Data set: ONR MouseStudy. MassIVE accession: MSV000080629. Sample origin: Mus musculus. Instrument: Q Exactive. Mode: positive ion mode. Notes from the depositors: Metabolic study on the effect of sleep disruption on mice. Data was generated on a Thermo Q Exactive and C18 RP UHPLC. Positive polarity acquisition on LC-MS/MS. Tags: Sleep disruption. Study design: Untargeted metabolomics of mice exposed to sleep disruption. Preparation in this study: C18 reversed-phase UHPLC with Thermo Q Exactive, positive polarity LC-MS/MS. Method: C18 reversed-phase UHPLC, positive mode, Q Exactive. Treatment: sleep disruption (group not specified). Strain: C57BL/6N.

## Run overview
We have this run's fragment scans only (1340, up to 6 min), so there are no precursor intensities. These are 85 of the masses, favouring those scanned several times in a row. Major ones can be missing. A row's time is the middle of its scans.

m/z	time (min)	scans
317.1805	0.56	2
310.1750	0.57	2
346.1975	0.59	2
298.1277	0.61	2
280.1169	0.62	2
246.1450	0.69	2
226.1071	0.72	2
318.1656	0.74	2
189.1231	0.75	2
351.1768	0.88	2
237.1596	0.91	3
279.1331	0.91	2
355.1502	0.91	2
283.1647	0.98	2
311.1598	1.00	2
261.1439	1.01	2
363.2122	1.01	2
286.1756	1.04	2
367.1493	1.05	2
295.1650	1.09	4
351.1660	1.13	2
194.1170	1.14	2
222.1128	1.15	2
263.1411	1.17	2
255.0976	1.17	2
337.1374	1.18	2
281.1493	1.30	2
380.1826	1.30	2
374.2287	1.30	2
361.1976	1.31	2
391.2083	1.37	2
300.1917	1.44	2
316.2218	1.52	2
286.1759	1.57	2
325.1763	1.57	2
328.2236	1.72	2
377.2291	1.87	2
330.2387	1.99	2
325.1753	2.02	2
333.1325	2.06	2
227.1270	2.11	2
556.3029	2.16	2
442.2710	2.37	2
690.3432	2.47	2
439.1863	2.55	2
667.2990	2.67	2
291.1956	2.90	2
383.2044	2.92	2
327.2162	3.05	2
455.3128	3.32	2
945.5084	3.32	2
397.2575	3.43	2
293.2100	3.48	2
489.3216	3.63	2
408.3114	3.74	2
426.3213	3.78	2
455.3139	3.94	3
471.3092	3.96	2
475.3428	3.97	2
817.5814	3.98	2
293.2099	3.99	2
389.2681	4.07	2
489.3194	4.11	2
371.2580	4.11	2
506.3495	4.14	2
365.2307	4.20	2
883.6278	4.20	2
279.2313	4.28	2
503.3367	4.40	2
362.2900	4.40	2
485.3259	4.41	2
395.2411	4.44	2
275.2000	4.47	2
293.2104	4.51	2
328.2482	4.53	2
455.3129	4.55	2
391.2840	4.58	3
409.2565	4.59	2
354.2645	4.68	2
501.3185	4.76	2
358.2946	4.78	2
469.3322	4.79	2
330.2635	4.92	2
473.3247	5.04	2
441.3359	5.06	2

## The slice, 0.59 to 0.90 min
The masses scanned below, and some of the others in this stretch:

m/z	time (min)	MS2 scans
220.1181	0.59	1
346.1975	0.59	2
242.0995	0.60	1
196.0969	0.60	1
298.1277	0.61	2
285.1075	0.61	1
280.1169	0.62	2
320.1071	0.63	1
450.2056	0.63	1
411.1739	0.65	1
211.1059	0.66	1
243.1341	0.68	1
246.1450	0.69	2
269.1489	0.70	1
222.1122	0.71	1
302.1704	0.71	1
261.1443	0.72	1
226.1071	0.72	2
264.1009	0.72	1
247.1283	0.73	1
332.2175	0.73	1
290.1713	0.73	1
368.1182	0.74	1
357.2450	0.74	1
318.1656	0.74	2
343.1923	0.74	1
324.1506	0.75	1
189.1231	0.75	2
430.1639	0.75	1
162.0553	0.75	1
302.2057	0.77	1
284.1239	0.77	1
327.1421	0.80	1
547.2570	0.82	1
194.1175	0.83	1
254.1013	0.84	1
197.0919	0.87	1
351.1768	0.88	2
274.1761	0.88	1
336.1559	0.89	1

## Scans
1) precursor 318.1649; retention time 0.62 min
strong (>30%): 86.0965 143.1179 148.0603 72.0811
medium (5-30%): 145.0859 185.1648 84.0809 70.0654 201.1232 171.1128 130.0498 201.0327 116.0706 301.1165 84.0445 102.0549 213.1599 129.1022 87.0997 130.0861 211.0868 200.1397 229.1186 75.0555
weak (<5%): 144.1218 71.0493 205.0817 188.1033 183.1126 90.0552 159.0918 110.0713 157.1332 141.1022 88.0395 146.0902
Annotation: Ion C13H24N3O6+, likely [M+H]+ of C13H23N3O6; structure open. Confidence 0.96.
Fragment ions: m/z 70.0654 C4H8N+ | m/z 71.0493 C4H7O+ | m/z 72.0811 C4H10N+ | m/z 75.0555 C2H7N2O+ | m/z 84.0445 C4H6NO+ | m/z 84.0809 C5H10N+ | m/z 86.0965 C5H12N+ | m/z 102.0549 C4H8NO2+ | m/z 116.0706 C5H10NO2+ | m/z 129.1022 C6H13N2O+ | m/z 130.0498 C5H8NO3+ | m/z 130.0861 C6H12NO2+ | m/z 143.1179 C7H15N2O+ | m/z 145.0859 C7H13O3+ | m/z 148.0603 C5H10NO4+ | m/z 171.1128 C8H15N2O2+ | m/z 185.1648 C10H21N2O+ | m/z 188.1033 C7H14N3O3+ | m/z 200.1397 C9H18N3O2+ | m/z 201.1232 C9H17N2O3+ | m/z 205.0817 C7H13N2O5+ | m/z 213.1599 C11H21N2O2+ | m/z 229.1186 C10H17N2O4+

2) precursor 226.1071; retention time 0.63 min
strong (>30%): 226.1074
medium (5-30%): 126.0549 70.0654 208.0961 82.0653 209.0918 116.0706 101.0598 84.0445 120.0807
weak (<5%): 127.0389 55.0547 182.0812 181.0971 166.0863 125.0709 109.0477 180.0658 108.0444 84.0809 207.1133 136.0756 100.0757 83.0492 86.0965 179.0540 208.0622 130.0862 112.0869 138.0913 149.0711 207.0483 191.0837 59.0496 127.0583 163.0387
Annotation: Ion C11H16NO4+, likely [M+H]+ of C11H15NO4; structure open. Confidence 0.72.
Fragment ions: m/z 55.0547 C4H7+ | m/z 59.0496 C3H7O+ | m/z 70.0654 C4H8N+ | m/z 82.0653 C5H8N+ | m/z 83.0492 C5H7O+ | m/z 84.0445 C4H6NO+ | m/z 84.0809 C5H10N+ | m/z 86.0965 C5H12N+ | m/z 100.0757 C5H10NO+ | m/z 101.0598 C5H9O2+ | m/z 108.0444 C6H6NO+ | m/z 116.0706 C5H10NO2+ | m/z 120.0807 C8H10N+ | m/z 126.0549 C6H8NO2+ | m/z 127.0389 C6H7O3+ | m/z 130.0862 C6H12NO2+ | m/z 136.0756 C8H10NO+ | m/z 138.0913 C8H12NO+ | m/z 163.0387 C9H7O3+ | m/z 166.0863 C9H12NO2+ | m/z 180.0658 C9H10NO3+ | m/z 182.0812 C9H12NO3+ | m/z 208.0961 C11H14NO3+ | m/z 226.1074 precursor

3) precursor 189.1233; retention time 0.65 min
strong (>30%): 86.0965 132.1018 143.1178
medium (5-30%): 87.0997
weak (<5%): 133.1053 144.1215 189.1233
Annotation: Ion C8H17N2O3+, likely [M+H]+ of C8H16N2O3; structure open. Confidence 0.97. Likely class: Carboxylic acids and derivatives.
Fragment ions: m/z 86.0965 C5H12N+ | m/z 132.1018 C6H14NO2+ | m/z 143.1178 C7H15N2O+ | m/z 189.1233 precursor
Structure candidates for C8H16N2O3 [M+H]+, most likely first: Gly-Ile, CCC(C)C(NC(=O)CN)C(=O)O 0.16 | Gly-Leu, CC(C)CC(NC(=O)CN)C(=O)O 0.12 | none of these 0.72

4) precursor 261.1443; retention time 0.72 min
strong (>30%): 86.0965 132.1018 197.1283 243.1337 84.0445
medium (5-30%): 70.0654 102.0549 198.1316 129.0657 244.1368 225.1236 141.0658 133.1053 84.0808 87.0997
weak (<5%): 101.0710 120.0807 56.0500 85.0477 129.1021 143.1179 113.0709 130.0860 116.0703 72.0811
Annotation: Ion C11H21N2O5+, likely [M+H]+ of C11H20N2O5; structure open. Confidence 0.98. Likely class: Carboxylic acids and derivatives.
Fragment ions: m/z 70.0654 C4H8N+ | m/z 84.0445 C4H6NO+ | m/z 84.0808 C5H10N+ | m/z 86.0965 C5H12N+ | m/z 102.0549 C4H8NO2+ | m/z 129.0657 C5H9N2O2+ | m/z 132.1018 C6H14NO2+ | m/z 141.0658 C6H9N2O2+ | m/z 197.1283 C10H17N2O2+ | m/z 225.1236 C11H17N2O3+ | m/z 243.1337 C11H19N2O4+
Structure candidates for C11H20N2O5 [M+H]+, most likely first: glutamylisoleucine, CCC(C)C(NC(=O)C(N)CCC(=O)O)C(=O)O 0.43 | Glu-Leu, CC(C)CC(NC(=O)C(N)CCC(=O)O)C(=O)O 0.03 | gamma-Glu-Ile, CCC(C)C(NC(=O)CCC(N)C(=O)O)C(=O)O 0.03 | none of these 0.51

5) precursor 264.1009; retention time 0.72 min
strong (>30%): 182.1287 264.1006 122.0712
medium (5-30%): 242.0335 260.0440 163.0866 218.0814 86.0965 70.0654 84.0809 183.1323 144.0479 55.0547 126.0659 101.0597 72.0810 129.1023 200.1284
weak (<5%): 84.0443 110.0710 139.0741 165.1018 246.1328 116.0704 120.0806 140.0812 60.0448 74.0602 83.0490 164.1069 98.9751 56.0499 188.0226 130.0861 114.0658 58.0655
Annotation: By mass alone: 129.1023 C6H13N2O+, 126.0659 C5H8N3O+, 122.0712 C6H8N3+, 101.0597 C5H9O2+, 86.0965 C5H12N+, 84.0809 C5H10N+, 72.0810 C4H10N+, 70.0654 C4H8N+, 55.0547 C4H7+. Candidate ion formulas, none certain: C9H18N3O4S+ 0.12. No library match.

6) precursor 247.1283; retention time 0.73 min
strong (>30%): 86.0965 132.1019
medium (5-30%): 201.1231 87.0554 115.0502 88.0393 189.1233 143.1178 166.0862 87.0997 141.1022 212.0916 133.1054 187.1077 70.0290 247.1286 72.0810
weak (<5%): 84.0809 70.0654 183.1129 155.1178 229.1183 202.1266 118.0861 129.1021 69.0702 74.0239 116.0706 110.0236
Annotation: Putatively aspartylleucine (C10H18N2O5, [M+H]+): CC(C)CC(NC(=O)C(N)CC(=O)O)C(=O)O Stereochemistry is not determined. Compound class: Carboxylic acids and derivatives.
Fragment ions: m/z 69.0702 C5H9+ | m/z 70.0290 C3H4NO+ | m/z 70.0654 C4H8N+ | m/z 72.0810 C4H10N+ | m/z 84.0809 C5H10N+ | m/z 86.0965 C5H12N+ | m/z 87.0554 C3H7N2O+ | m/z 88.0393 C3H6NO2+ | m/z 110.0236 C5H4NO2+ | m/z 115.0502 C4H7N2O2+ | m/z 116.0706 C5H10NO2+ | m/z 129.1021 C6H13N2O+ | m/z 132.1019 C6H14NO2+ | m/z 141.1022 C7H13N2O+ | m/z 143.1178 C7H15N2O+ | m/z 155.1178 C8H15N2O+ | m/z 166.0862 C9H12NO2+ | m/z 183.1129 C9H15N2O2+ | m/z 187.1077 C8H15N2O3+ | m/z 189.1233 C8H17N2O3+ | m/z 201.1231 C9H17N2O3+ | m/z 212.0916 C10H14NO4+ | m/z 229.1183 C10H17N2O4+ | m/z 247.1286 precursor

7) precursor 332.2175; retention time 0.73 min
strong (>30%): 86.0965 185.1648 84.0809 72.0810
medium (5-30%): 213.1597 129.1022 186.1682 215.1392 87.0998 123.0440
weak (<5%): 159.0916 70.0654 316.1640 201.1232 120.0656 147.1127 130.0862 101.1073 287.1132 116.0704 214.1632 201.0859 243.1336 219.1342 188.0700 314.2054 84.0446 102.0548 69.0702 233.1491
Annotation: Ion C15H30N3O5+, likely [M+H]+ of C15H29N3O5; structure open. Confidence 0.97.
Fragment ions: m/z 70.0654 C4H8N+ | m/z 72.0810 C4H10N+ | m/z 84.0809 C5H10N+ | m/z 86.0965 C5H12N+ | m/z 123.0440 C7H7O2+ | m/z 129.1022 C6H13N2O+ | m/z 159.0916 C10H11N2+ | m/z 185.1648 C10H21N2O+ | m/z 213.1597 C11H21N2O2+ | m/z 215.1392 C10H19N2O3+
Structure candidates for C15H29N3O5 [M+H]+, most likely first: Leu-Val-Thr, CC(C)CC(N)C(=O)NC(C(=O)NC(C(=O)O)C(C)O)C(C)C 0.09 | Ile-Val-Thr, CCC(C)C(N)C(=O)NC(C(=O)NC(C(=O)O)C(C)O)C(C)C 0.03 | none of these 0.88

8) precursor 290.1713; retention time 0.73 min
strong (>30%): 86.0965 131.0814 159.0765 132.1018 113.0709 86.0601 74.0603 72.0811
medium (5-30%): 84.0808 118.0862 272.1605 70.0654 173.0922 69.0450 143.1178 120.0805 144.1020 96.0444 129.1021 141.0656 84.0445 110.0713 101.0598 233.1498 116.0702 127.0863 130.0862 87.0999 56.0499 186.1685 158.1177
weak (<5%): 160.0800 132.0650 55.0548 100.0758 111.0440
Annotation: Ion C12H24N3O5+, likely [M+H]+ of C12H23N3O5; structure open. Confidence 0.95. Likely class: Carboxylic acids and derivatives.
Fragment ions: m/z 55.0548 C4H7+ | m/z 56.0499 C3H6N+ | m/z 69.0450 C3H5N2+ | m/z 70.0654 C4H8N+ | m/z 72.0811 C4H10N+ | m/z 74.0603 C3H8NO+ | m/z 84.0445 C4H6NO+ | m/z 84.0808 C5H10N+ | m/z 86.0601 C4H8NO+ | m/z 86.0965 C5H12N+ | m/z 96.0444 C5H6NO+ | m/z 100.0758 C5H10NO+ | m/z 101.0598 C5H9O2+ | m/z 110.0713 C5H8N3+ | m/z 111.0440 C6H7O2+ | m/z 113.0709 C5H9N2O+ | m/z 116.0702 C5H10NO2+ | m/z 118.0862 C5H12NO2+ | m/z 120.0805 C8H10N+ | m/z 127.0863 C6H11N2O+ | m/z 129.1021 C6H13N2O+ | m/z 130.0862 C6H12NO2+ | m/z 131.0814 C5H11N2O2+ | m/z 132.0650 C5H10NO3+ | m/z 132.1018 C6H14NO2+ | m/z 141.0656 C6H9N2O2+ | m/z 143.1178 C7H15N2O+ | m/z 144.1020 C7H14NO2+ | m/z 158.1177 C8H16NO2+ | m/z 159.0765 C6H11N2O3+ | m/z 173.0922 C7H13N2O3+ | m/z 233.1498 C10H21N2O4+ | m/z 272.1605 C12H22N3O4+
Structure candidates for C12H23N3O5 [M+H]+, most likely first: Thr-Gly-Leu, CC(C)CC(NC(=O)CNC(=O)C(N)C(C)O)C(=O)O 0.29 | Thr-Gly-Ile, CCC(C)C(NC(=O)CNC(=O)C(N)C(C)O)C(=O)O 0.13 | none of these 0.58

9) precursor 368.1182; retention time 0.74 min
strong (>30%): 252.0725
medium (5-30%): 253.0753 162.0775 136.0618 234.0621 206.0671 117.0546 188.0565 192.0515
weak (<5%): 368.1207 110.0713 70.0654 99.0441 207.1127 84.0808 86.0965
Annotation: Ion C14H18N5O7+, likely [M+H]+ of C14H17N5O7; structure open. Confidence 1.00. Likely class: Purine nucleosides.
Fragment ions: m/z 117.0546 C5H9O3+ | m/z 136.0618 C5H6N5+ | m/z 162.0775 C7H8N5+ | m/z 188.0565 C8H6N5O+ | m/z 192.0515 C7H6N5O2+ | m/z 206.0671 C8H8N5O2+ | m/z 252.0725 C9H10N5O4+ | m/z 368.1207 precursor
Structure candidates for C14H17N5O7 [M+H]+, most likely first: O=C(O)CC(Nc1ncnc2c1ncn2C1CC(O)C(CO)O1)C(=O)O (in silico) 0.21 | none of these 0.79

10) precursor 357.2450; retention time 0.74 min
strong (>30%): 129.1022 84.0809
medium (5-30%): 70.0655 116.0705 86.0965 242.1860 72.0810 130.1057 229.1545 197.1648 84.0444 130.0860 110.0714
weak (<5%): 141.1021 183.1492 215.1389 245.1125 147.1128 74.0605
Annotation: By mass alone: 116.0705 C5H10NO2+, 86.0965 C5H12N+, 84.0809 C5H10N+, 84.0444 C4H6NO+, 72.0810 C4H10N+, 70.0655 C4H8N+. No formula scored well. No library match.

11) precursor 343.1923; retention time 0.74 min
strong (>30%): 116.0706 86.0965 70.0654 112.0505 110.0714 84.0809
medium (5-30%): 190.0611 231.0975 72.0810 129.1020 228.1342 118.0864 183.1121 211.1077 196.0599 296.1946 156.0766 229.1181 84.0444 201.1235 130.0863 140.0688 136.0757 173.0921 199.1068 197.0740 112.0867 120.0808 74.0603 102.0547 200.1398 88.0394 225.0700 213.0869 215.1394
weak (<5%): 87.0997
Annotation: By mass alone: 156.0766 C6H10N3O2+, 130.0863 C6H12NO2+, 120.0808 C8H10N+, 118.0864 C5H12NO2+, 116.0706 C5H10NO2+, 112.0867 C5H10N3+, 102.0547 C4H8NO2+, 88.0394 C3H6NO2+, 86.0965 C5H12N+, 84.0809 C5H10N+, 84.0444 C4H6NO+, 74.0603 C3H8NO+, 72.0810 C4H10N+, 70.0654 C4H8N+. No formula scored well. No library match.

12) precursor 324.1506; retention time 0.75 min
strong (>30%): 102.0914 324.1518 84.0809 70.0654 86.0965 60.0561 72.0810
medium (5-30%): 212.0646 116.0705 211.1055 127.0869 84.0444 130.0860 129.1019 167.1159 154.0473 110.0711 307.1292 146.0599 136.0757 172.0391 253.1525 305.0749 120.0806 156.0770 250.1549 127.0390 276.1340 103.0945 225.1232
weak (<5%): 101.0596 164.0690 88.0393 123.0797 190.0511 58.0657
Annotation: By mass alone: 127.0869 C6H11N2O+, 120.0806 C8H10N+, 116.0705 C5H10NO2+, 110.0711 C5H8N3+, 102.0914 C5H12NO+, 86.0965 C5H12N+, 84.0809 C5H10N+, 84.0444 C4H6NO+, 72.0810 C4H10N+, 70.0654 C4H8N+. Candidate ion formulas, none certain: C10H22N5O7+ 0.12. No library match.

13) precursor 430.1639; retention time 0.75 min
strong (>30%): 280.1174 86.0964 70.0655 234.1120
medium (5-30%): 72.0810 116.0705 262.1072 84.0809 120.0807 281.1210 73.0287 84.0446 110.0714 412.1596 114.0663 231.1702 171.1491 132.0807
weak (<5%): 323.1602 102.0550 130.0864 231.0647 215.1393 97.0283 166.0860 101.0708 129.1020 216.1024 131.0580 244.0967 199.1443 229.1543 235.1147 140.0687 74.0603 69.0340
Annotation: By mass alone: 132.0807 C9H10N+, 120.0807 C8H10N+, 116.0705 C5H10NO2+, 86.0964 C5H12N+, 84.0809 C5H10N+, 84.0446 C4H6NO+, 73.0287 C3H5O2+, 72.0810 C4H10N+, 70.0655 C4H8N+. Candidate ion formulas, none certain: C18H28N3O7S+ 0.19. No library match.

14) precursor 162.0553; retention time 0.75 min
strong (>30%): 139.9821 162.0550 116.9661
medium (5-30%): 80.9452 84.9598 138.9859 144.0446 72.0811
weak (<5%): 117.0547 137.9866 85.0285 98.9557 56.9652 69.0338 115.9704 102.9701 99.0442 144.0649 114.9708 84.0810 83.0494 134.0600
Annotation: Best ion formula, uncertain: C9H8NO2+. May be an in-source fragment. Some main peaks are unassigned, so the spectrum may be mixed.

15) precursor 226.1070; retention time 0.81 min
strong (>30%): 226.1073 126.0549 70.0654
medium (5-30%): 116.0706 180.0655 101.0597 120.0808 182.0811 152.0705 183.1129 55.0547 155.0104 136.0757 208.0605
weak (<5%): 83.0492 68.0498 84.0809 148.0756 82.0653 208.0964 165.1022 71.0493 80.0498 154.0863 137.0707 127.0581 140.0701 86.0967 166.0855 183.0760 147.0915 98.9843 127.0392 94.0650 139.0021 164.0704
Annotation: Ion C11H16NO4+, likely [M+H]+ of C11H15NO4; structure open. Confidence 0.78.
Fragment ions: m/z 55.0547 C4H7+ | m/z 68.0498 C4H6N+ | m/z 70.0654 C4H8N+ | m/z 71.0493 C4H7O+ | m/z 80.0498 C5H6N+ | m/z 82.0653 C5H8N+ | m/z 83.0492 C5H7O+ | m/z 84.0809 C5H10N+ | m/z 86.0967 C5H12N+ | m/z 94.0650 C6H8N+ | m/z 101.0597 C5H9O2+ | m/z 116.0706 C5H10NO2+ | m/z 120.0808 C8H10N+ | m/z 126.0549 C6H8NO2+ | m/z 127.0392 C6H7O3+ | m/z 136.0757 C8H10NO+ | m/z 140.0701 C7H10NO2+ | m/z 148.0756 C9H10NO+ | m/z 152.0705 C8H10NO2+ | m/z 154.0863 C8H12NO2+ | m/z 164.0704 C9H10NO2+ | m/z 166.0855 C9H12NO2+ | m/z 180.0655 C9H10NO3+ | m/z 182.0811 C9H12NO3+ | m/z 208.0964 C11H14NO3+ | m/z 226.1073 precursor

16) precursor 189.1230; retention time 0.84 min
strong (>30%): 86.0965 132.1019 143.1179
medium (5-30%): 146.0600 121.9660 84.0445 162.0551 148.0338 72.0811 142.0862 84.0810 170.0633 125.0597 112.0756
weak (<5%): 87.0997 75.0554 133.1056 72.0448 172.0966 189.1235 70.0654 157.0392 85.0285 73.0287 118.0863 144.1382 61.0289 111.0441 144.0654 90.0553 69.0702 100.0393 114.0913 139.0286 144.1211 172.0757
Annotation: Ion formula C8H17N2O3+; adduct and structure open. Confidence 1.00. Likely class: Carboxylic acids and derivatives. May be an in-source fragment.
Fragment ions: m/z 70.0654 C4H8N+ | m/z 72.0448 C3H6NO+ | m/z 72.0811 C4H10N+ | m/z 75.0554 C2H7N2O+ | m/z 84.0445 C4H6NO+ | m/z 84.0810 C5H10N+ | m/z 86.0965 C5H12N+ | m/z 112.0756 C6H10NO+ | m/z 125.0597 C7H9O2+ | m/z 132.1019 C6H14NO2+ | m/z 142.0862 C7H12NO2+ | m/z 143.1179 C7H15N2O+ | m/z 172.0966 C8H14NO3+ | m/z 189.1235 precursor

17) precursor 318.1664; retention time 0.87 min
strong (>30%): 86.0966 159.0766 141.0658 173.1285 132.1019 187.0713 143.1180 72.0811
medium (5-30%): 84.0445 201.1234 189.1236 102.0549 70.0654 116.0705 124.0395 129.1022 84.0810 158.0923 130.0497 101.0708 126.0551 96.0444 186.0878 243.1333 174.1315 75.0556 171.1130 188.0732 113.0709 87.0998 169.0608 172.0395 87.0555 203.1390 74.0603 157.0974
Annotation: Ion C13H24N3O6+, likely [M+H]+ of C13H23N3O6; structure open. Confidence 0.96.
Fragment ions: m/z 70.0654 C4H8N+ | m/z 72.0811 C4H10N+ | m/z 74.0603 C3H8NO+ | m/z 75.0556 C2H7N2O+ | m/z 84.0445 C4H6NO+ | m/z 84.0810 C5H10N+ | m/z 86.0966 C5H12N+ | m/z 87.0555 C3H7N2O+ | m/z 96.0444 C5H6NO+ | m/z 101.0708 C4H9N2O+ | m/z 102.0549 C4H8NO2+ | m/z 113.0709 C5H9N2O+ | m/z 116.0705 C5H10NO2+ | m/z 124.0395 C6H6NO2+ | m/z 126.0551 C6H8NO2+ | m/z 129.1022 C6H13N2O+ | m/z 130.0497 C5H8NO3+ | m/z 132.1019 C6H14NO2+ | m/z 141.0658 C6H9N2O2+ | m/z 143.1180 C7H15N2O+ | m/z 157.0974 C7H13N2O2+ | m/z 158.0923 C6H12N3O2+ | m/z 159.0766 C6H11N2O3+ | m/z 169.0608 C7H9N2O3+ | m/z 171.1130 C8H15N2O2+ | m/z 172.0395 C10H6NO2+ | m/z 173.1285 C8H17N2O2+ | m/z 186.0878 C7H12N3O3+ | m/z 187.0713 C7H11N2O4+ | m/z 189.1236 C8H17N2O3+ | m/z 201.1234 C9H17N2O3+ | m/z 203.1390 C9H19N2O3+ | m/z 243.1333 C11H19N2O4+
Structure candidates for C13H23N3O6 [M+H]+, most likely first: Glu-Gly-Ile, CCC(C)C(NC(=O)CNC(=O)C(N)CCC(=O)O)C(=O)O 0.09 | Glu-Gly-Leu, CC(C)CC(NC(=O)CNC(=O)C(N)CCC(=O)O)C(=O)O 0.04 | Gly-Glu-Ile, CCC(C)C(NC(=O)C(CCC(=O)O)NC(=O)CN)C(=O)O 0.04 | Gly-Glu-Leu, CC(C)CC(NC(=O)C(CCC(=O)O)NC(=O)CN)C(=O)O 0.03 | none of these 0.80

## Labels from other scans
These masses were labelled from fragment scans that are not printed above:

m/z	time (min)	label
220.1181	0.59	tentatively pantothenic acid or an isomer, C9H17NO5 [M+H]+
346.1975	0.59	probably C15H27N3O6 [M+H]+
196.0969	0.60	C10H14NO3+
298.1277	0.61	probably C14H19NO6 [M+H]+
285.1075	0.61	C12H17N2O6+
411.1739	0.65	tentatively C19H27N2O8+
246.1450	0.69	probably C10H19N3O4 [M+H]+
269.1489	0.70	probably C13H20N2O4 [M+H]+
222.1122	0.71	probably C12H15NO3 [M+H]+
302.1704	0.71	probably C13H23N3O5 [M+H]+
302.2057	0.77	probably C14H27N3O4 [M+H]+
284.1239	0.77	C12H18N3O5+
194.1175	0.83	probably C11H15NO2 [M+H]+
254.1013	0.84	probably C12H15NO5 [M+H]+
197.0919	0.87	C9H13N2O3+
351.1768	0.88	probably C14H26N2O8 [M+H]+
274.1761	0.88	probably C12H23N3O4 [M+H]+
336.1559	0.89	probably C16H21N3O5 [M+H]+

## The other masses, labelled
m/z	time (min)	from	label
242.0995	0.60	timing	probably [M+Na]+ of the molecule that gives 220.1181 (tentatively pantothenic acid or an isomer)
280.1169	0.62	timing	probably [M+H-H2O]+ of the molecule that gives 298.1277 (C14H19NO6)
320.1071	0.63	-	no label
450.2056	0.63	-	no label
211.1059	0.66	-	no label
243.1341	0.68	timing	probably [M+H-H2O]+ of the molecule that gives 261.1443 (C11H20N2O5)
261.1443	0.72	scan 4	probably C11H20N2O5 [M+H]+
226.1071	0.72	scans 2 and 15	probably C11H15NO4 [M+H]+
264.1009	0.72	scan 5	no label
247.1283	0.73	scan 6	putatively aspartylleucine or an isomer, C10H18N2O5 [M+H]+
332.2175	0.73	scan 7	probably C15H29N3O5 [M+H]+
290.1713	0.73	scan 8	probably C12H23N3O5 [M+H]+
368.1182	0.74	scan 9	probably C14H17N5O7 [M+H]+
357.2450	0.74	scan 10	no label
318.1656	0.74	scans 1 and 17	probably C13H23N3O6 [M+H]+
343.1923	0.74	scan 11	no label
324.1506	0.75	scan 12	no label
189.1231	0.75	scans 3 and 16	probably C8H16N2O3 [M+H]+
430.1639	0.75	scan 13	no label
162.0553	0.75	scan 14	tentatively C9H8NO2+ (the spectrum may be mixed)
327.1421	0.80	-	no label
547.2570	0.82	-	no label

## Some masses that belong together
- At 0.59 min, 2 masses probably come from one molecule, tentatively pantothenic acid or an isomer (C9H17NO5): 220.1181 [M+H]+ and 242.0995 [M+Na]+.
- At 0.61 min, 2 masses probably come from one molecule, C14H19NO6: 298.1277 [M+H]+ and 280.1169 [M+H-H2O]+.
- At 0.72 min, 2 masses probably come from one molecule, C11H20N2O5: 261.1443 [M+H]+ and 243.1341 [M+H-H2O]+.